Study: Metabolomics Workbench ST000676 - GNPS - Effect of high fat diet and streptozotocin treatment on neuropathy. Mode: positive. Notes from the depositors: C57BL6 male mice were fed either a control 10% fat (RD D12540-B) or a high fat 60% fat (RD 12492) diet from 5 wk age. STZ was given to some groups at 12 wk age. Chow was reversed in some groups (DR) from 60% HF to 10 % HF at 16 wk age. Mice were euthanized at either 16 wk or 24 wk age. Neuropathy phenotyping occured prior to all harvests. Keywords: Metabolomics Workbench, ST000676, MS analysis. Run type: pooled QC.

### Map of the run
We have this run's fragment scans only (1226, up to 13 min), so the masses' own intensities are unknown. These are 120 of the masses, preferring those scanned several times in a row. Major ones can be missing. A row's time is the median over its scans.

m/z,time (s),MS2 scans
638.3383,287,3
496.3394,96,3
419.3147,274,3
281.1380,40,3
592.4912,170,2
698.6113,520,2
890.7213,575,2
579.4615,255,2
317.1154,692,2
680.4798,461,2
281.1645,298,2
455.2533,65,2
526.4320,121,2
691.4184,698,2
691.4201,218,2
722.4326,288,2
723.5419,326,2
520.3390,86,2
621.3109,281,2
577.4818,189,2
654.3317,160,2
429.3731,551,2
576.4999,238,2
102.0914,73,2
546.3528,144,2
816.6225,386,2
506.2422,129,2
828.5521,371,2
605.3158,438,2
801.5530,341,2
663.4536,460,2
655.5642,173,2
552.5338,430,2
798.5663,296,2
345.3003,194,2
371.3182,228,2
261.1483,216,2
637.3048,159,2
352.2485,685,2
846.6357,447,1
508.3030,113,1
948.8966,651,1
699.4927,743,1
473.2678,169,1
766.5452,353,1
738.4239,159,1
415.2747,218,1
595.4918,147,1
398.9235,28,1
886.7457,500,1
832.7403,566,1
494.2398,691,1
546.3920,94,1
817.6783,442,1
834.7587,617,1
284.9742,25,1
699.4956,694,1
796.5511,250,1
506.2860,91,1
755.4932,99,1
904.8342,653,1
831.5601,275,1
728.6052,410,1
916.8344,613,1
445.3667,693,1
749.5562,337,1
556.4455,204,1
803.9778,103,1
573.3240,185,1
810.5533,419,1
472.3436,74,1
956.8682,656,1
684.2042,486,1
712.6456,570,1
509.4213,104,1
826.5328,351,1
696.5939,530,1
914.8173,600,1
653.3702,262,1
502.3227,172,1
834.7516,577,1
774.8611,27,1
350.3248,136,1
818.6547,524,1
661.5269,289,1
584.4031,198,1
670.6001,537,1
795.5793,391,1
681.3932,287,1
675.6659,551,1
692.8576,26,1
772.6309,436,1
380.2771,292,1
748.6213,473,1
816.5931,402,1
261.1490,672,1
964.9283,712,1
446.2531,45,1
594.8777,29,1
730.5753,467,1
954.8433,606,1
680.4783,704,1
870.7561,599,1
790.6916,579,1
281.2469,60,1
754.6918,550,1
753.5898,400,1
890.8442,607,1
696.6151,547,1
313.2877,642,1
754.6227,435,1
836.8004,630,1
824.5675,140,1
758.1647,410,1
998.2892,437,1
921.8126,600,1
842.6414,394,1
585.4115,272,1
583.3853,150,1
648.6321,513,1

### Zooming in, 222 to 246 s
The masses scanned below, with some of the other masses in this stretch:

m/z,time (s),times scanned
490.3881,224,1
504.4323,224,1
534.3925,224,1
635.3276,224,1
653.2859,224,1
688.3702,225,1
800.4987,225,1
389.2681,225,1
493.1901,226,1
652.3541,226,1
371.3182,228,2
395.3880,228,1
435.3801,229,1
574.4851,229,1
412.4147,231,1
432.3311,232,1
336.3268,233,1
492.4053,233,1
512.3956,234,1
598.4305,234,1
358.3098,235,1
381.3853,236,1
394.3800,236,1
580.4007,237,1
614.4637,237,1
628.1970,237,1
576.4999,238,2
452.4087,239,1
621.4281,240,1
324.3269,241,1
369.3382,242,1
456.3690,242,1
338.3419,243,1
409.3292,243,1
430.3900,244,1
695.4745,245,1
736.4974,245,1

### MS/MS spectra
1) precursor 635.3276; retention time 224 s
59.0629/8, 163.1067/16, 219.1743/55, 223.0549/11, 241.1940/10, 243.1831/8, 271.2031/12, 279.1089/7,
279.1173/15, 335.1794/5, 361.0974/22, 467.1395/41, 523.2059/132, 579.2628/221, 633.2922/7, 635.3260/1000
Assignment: Mass differences fit C4H8 to 579.2628. Small ions: 163.1067 C6H15N2O3+.

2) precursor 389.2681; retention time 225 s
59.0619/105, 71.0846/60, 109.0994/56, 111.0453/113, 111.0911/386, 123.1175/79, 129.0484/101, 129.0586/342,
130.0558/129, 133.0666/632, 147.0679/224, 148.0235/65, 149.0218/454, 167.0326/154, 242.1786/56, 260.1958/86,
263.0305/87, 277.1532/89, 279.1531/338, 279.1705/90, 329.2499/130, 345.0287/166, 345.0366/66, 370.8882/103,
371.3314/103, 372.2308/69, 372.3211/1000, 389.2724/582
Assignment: Small ions: 123.1175 C9H15+, 71.0846 C5H11+.

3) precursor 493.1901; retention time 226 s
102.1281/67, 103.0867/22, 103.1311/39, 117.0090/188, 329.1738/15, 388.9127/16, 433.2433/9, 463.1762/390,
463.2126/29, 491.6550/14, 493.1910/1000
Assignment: Small ions: 103.0867 C4H11N2O+, 102.1281 C6H16N+.

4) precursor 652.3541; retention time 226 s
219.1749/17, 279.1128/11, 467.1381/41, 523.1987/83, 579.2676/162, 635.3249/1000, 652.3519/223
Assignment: Tentative composition C34H56NO7P2+. Confidence 0.57.
Peak assignments:
- 467.1381 C22H29O7P2+
- 523.1987 C26H37O7P2+
- 579.2676 C30H45O7P2+ (C4H11N lost)
- 635.3249 C34H53O7P2+ (NH3 lost)
- 652.3519 C34H56NO7P2+ precursor

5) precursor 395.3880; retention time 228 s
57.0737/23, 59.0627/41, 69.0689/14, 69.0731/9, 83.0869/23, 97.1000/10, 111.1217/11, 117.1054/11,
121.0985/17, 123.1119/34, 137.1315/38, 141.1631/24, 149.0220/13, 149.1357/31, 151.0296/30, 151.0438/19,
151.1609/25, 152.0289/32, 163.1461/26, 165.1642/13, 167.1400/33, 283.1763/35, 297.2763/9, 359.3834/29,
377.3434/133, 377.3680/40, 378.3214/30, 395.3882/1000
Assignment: Tentative composition C26H51O2+. This scan alone may not settle the call.

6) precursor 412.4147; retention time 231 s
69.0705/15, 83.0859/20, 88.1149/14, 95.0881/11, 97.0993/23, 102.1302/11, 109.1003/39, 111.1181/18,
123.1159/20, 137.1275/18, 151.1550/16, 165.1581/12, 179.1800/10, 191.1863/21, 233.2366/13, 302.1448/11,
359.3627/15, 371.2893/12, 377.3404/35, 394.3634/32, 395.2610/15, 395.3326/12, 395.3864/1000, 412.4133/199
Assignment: Tentative composition C26H54NO2+. This ion alone may not settle the call. Confidence 0.74.
Peak assignments:
- 395.3864 C26H51O2+ (NH3 lost)
- 412.4133 C26H54NO2+ precursor

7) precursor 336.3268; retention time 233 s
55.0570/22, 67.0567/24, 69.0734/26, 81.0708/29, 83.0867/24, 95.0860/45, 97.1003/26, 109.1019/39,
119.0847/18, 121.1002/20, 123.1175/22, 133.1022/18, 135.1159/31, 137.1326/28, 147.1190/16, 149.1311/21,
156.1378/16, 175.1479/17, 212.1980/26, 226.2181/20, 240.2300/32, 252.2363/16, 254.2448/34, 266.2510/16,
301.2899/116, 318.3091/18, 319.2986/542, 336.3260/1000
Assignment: Ion formula C22H42NO+; adduct and structure open. Confidence 0.99.
Peak assignments:
- 81.0708 C6H9+
- 95.0860 C7H11+
- 97.1003 C7H13+
- 109.1019 C8H13+
- 123.1175 C9H15+
- 135.1159 C10H15+
- 137.1326 C10H17+
- 301.2899 C22H37+ (H2O + NH3 lost)
- 319.2986 C22H39O+ (NH3 lost)
- 336.3260 C22H42NO+ precursor

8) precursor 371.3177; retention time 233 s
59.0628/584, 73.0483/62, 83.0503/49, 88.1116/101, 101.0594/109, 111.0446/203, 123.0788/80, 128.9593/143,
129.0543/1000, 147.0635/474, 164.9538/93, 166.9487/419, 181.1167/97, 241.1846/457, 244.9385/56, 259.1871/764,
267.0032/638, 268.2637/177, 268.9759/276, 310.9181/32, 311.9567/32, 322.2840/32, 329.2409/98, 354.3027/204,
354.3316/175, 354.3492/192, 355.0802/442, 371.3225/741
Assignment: Tentative composition C22H43O4+.

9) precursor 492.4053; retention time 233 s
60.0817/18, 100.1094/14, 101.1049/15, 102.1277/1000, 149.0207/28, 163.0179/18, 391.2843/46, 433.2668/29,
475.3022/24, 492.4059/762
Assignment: Tentative composition C30H54NO4+. Confidence 0.81.
Peak assignments:
- 391.2843 C24H39O4+
- 492.4059 C30H54NO4+ precursor

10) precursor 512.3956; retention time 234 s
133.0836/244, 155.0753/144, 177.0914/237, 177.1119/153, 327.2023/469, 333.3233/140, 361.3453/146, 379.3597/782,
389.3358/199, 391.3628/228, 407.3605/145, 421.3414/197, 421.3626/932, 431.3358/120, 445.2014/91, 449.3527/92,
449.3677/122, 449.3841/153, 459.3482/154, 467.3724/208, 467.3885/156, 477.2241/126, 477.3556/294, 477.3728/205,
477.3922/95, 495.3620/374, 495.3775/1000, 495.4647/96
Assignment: Ion formula C29H54NO6+; adduct and structure open. This scan alone may not settle the call.

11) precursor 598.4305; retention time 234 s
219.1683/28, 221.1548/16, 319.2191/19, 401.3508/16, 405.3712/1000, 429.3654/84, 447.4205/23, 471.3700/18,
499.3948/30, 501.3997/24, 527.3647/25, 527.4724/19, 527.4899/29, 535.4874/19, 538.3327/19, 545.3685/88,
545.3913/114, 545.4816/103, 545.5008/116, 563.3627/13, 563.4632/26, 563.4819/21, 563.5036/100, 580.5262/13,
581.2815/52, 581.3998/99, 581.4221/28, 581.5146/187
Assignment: Ion C33H60NO8+, likely [M+NH4]+ of C33H56O8; structure open. This scan alone may not settle the call. Confidence 0.85.
Peak assignments:
- 405.3712 C27H49O2+
Structure candidates for C33H56O8 [M+NH4]+, most likely first:
- CCCCCCCCCCCCCCCCCCCCCc1cc(O)cc(OC2OC(C(=O)O)C(O)C(O)C2O)c1 (in silico), p=0.17
- not listed, p=0.83

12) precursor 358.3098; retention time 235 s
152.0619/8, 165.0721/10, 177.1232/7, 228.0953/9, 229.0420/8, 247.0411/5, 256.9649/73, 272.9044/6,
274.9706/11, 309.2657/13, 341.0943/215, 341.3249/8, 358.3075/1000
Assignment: Tentative composition C22H41NNaO+. This ion alone may not settle the call.

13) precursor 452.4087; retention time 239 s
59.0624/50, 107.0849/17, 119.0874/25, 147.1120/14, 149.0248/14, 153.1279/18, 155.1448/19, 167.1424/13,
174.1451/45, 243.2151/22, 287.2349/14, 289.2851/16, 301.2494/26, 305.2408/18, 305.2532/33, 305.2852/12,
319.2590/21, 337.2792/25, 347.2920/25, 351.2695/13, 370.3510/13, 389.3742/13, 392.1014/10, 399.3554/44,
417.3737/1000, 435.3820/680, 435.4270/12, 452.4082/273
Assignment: Mass differences fit NH3 to 435.3820. Formula candidates: C28H54NO3+ 0.85. Under C28H54NO3+: peaks explained: 435.3820 C28H51O3+, 417.3737 C28H49O2+.

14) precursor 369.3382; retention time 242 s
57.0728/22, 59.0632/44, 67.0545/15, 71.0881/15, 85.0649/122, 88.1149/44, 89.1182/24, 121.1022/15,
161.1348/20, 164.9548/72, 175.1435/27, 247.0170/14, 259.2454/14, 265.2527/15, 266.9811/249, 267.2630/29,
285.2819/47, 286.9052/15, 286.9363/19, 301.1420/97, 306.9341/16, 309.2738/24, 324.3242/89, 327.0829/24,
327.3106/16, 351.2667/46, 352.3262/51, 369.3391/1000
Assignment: Small ions: 121.1022 C9H13+, 67.0545 C5H7+.

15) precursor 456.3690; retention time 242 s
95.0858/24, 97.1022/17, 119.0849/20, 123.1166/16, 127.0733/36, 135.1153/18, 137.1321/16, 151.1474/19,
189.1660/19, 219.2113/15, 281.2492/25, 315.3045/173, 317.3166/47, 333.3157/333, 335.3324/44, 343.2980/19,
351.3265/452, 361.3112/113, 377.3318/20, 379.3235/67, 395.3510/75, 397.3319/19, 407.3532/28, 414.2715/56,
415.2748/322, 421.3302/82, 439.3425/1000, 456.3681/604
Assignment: Ion C26H50NO5+, likely [M+NH4]+ of C26H46O5; structure open. Confidence 0.90.
Peak assignments:
- 315.3045 C23H39+
- 333.3157 C23H41O+
- 335.3324 C23H43O+
- 351.3265 C23H43O2+
- 361.3112 C24H41O2+
- 379.3235 C24H43O3+ (C2H7NO2 lost)
- 395.3510 C25H47O3+ (CH3NO2 lost)
- 421.3302 C26H45O4+ (H2O + NH3 lost)
- 439.3425 C26H47O5+ (NH3 lost)
- 456.3681 C26H50NO5+ precursor
Structure candidates for C26H46O5 [M+NH4]+, most likely first:
- CCCCCCCCCCCCCCCCCC=C1CC(CO)(COC(C)=O)OC1=O, p=0.23
- not listed, p=0.77

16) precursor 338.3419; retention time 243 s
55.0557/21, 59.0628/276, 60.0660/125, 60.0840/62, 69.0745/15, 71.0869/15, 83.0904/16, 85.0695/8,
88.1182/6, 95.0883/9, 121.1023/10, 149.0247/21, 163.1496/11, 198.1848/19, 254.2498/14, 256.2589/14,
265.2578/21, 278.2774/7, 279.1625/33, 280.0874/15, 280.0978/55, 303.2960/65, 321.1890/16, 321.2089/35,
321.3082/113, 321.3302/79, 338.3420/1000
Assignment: Ion formula C22H44NO+; adduct and structure open. This scan alone may not settle the call.

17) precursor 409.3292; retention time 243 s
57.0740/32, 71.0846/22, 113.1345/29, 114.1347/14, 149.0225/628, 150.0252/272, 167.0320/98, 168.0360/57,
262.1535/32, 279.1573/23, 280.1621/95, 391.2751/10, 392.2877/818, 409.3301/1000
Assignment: Tentative composition C23H46NaO4+. This ion alone may not settle the call.

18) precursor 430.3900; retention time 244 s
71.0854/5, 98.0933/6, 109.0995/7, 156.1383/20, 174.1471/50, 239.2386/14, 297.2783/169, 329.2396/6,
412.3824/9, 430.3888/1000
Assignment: Ion C25H52NO4+, likely [M+H]+ of C25H51NO4; structure open. Confidence 0.96.
Peak assignments:
- 156.1383 C9H18NO+
- 239.2386 C16H31O+
- 297.2783 C19H37O2+
- 430.3888 C25H52NO4+ precursor
Structure candidates for C25H51NO4 [M+H]+, most likely first:
- CCCCCCCCCCCCCCCC(=O)OC(C)CN(CC(C)O)CC(C)O (in silico), p=0.17
- not listed, p=0.83

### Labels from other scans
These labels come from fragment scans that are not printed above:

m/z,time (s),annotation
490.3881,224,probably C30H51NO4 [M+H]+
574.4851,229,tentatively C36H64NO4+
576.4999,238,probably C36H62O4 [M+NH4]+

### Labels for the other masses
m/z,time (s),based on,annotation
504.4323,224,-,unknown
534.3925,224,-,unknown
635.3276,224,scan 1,unknown
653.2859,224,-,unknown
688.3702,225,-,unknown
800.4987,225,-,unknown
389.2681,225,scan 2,unknown
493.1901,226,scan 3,unknown
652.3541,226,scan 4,tentatively C34H56NO7P2+
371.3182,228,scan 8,tentatively C22H43O4+
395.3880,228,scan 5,tentatively C26H51O2+
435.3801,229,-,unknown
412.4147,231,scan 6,tentatively C26H54NO2+
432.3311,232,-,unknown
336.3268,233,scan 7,C22H42NO+
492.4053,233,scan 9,tentatively C30H54NO4+
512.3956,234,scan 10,probably C29H54NO6+
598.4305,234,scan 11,probably C33H56O8 [M+NH4]+
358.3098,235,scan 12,tentatively C22H41NNaO+
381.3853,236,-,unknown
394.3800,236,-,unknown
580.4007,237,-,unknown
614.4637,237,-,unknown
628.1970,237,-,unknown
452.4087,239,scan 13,unknown
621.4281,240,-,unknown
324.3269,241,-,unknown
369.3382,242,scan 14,unknown
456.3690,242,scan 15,probably C26H46O5 [M+NH4]+
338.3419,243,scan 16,probably C22H44NO+
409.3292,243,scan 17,tentatively C23H46NaO4+
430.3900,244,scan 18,probably C25H51NO4 [M+H]+
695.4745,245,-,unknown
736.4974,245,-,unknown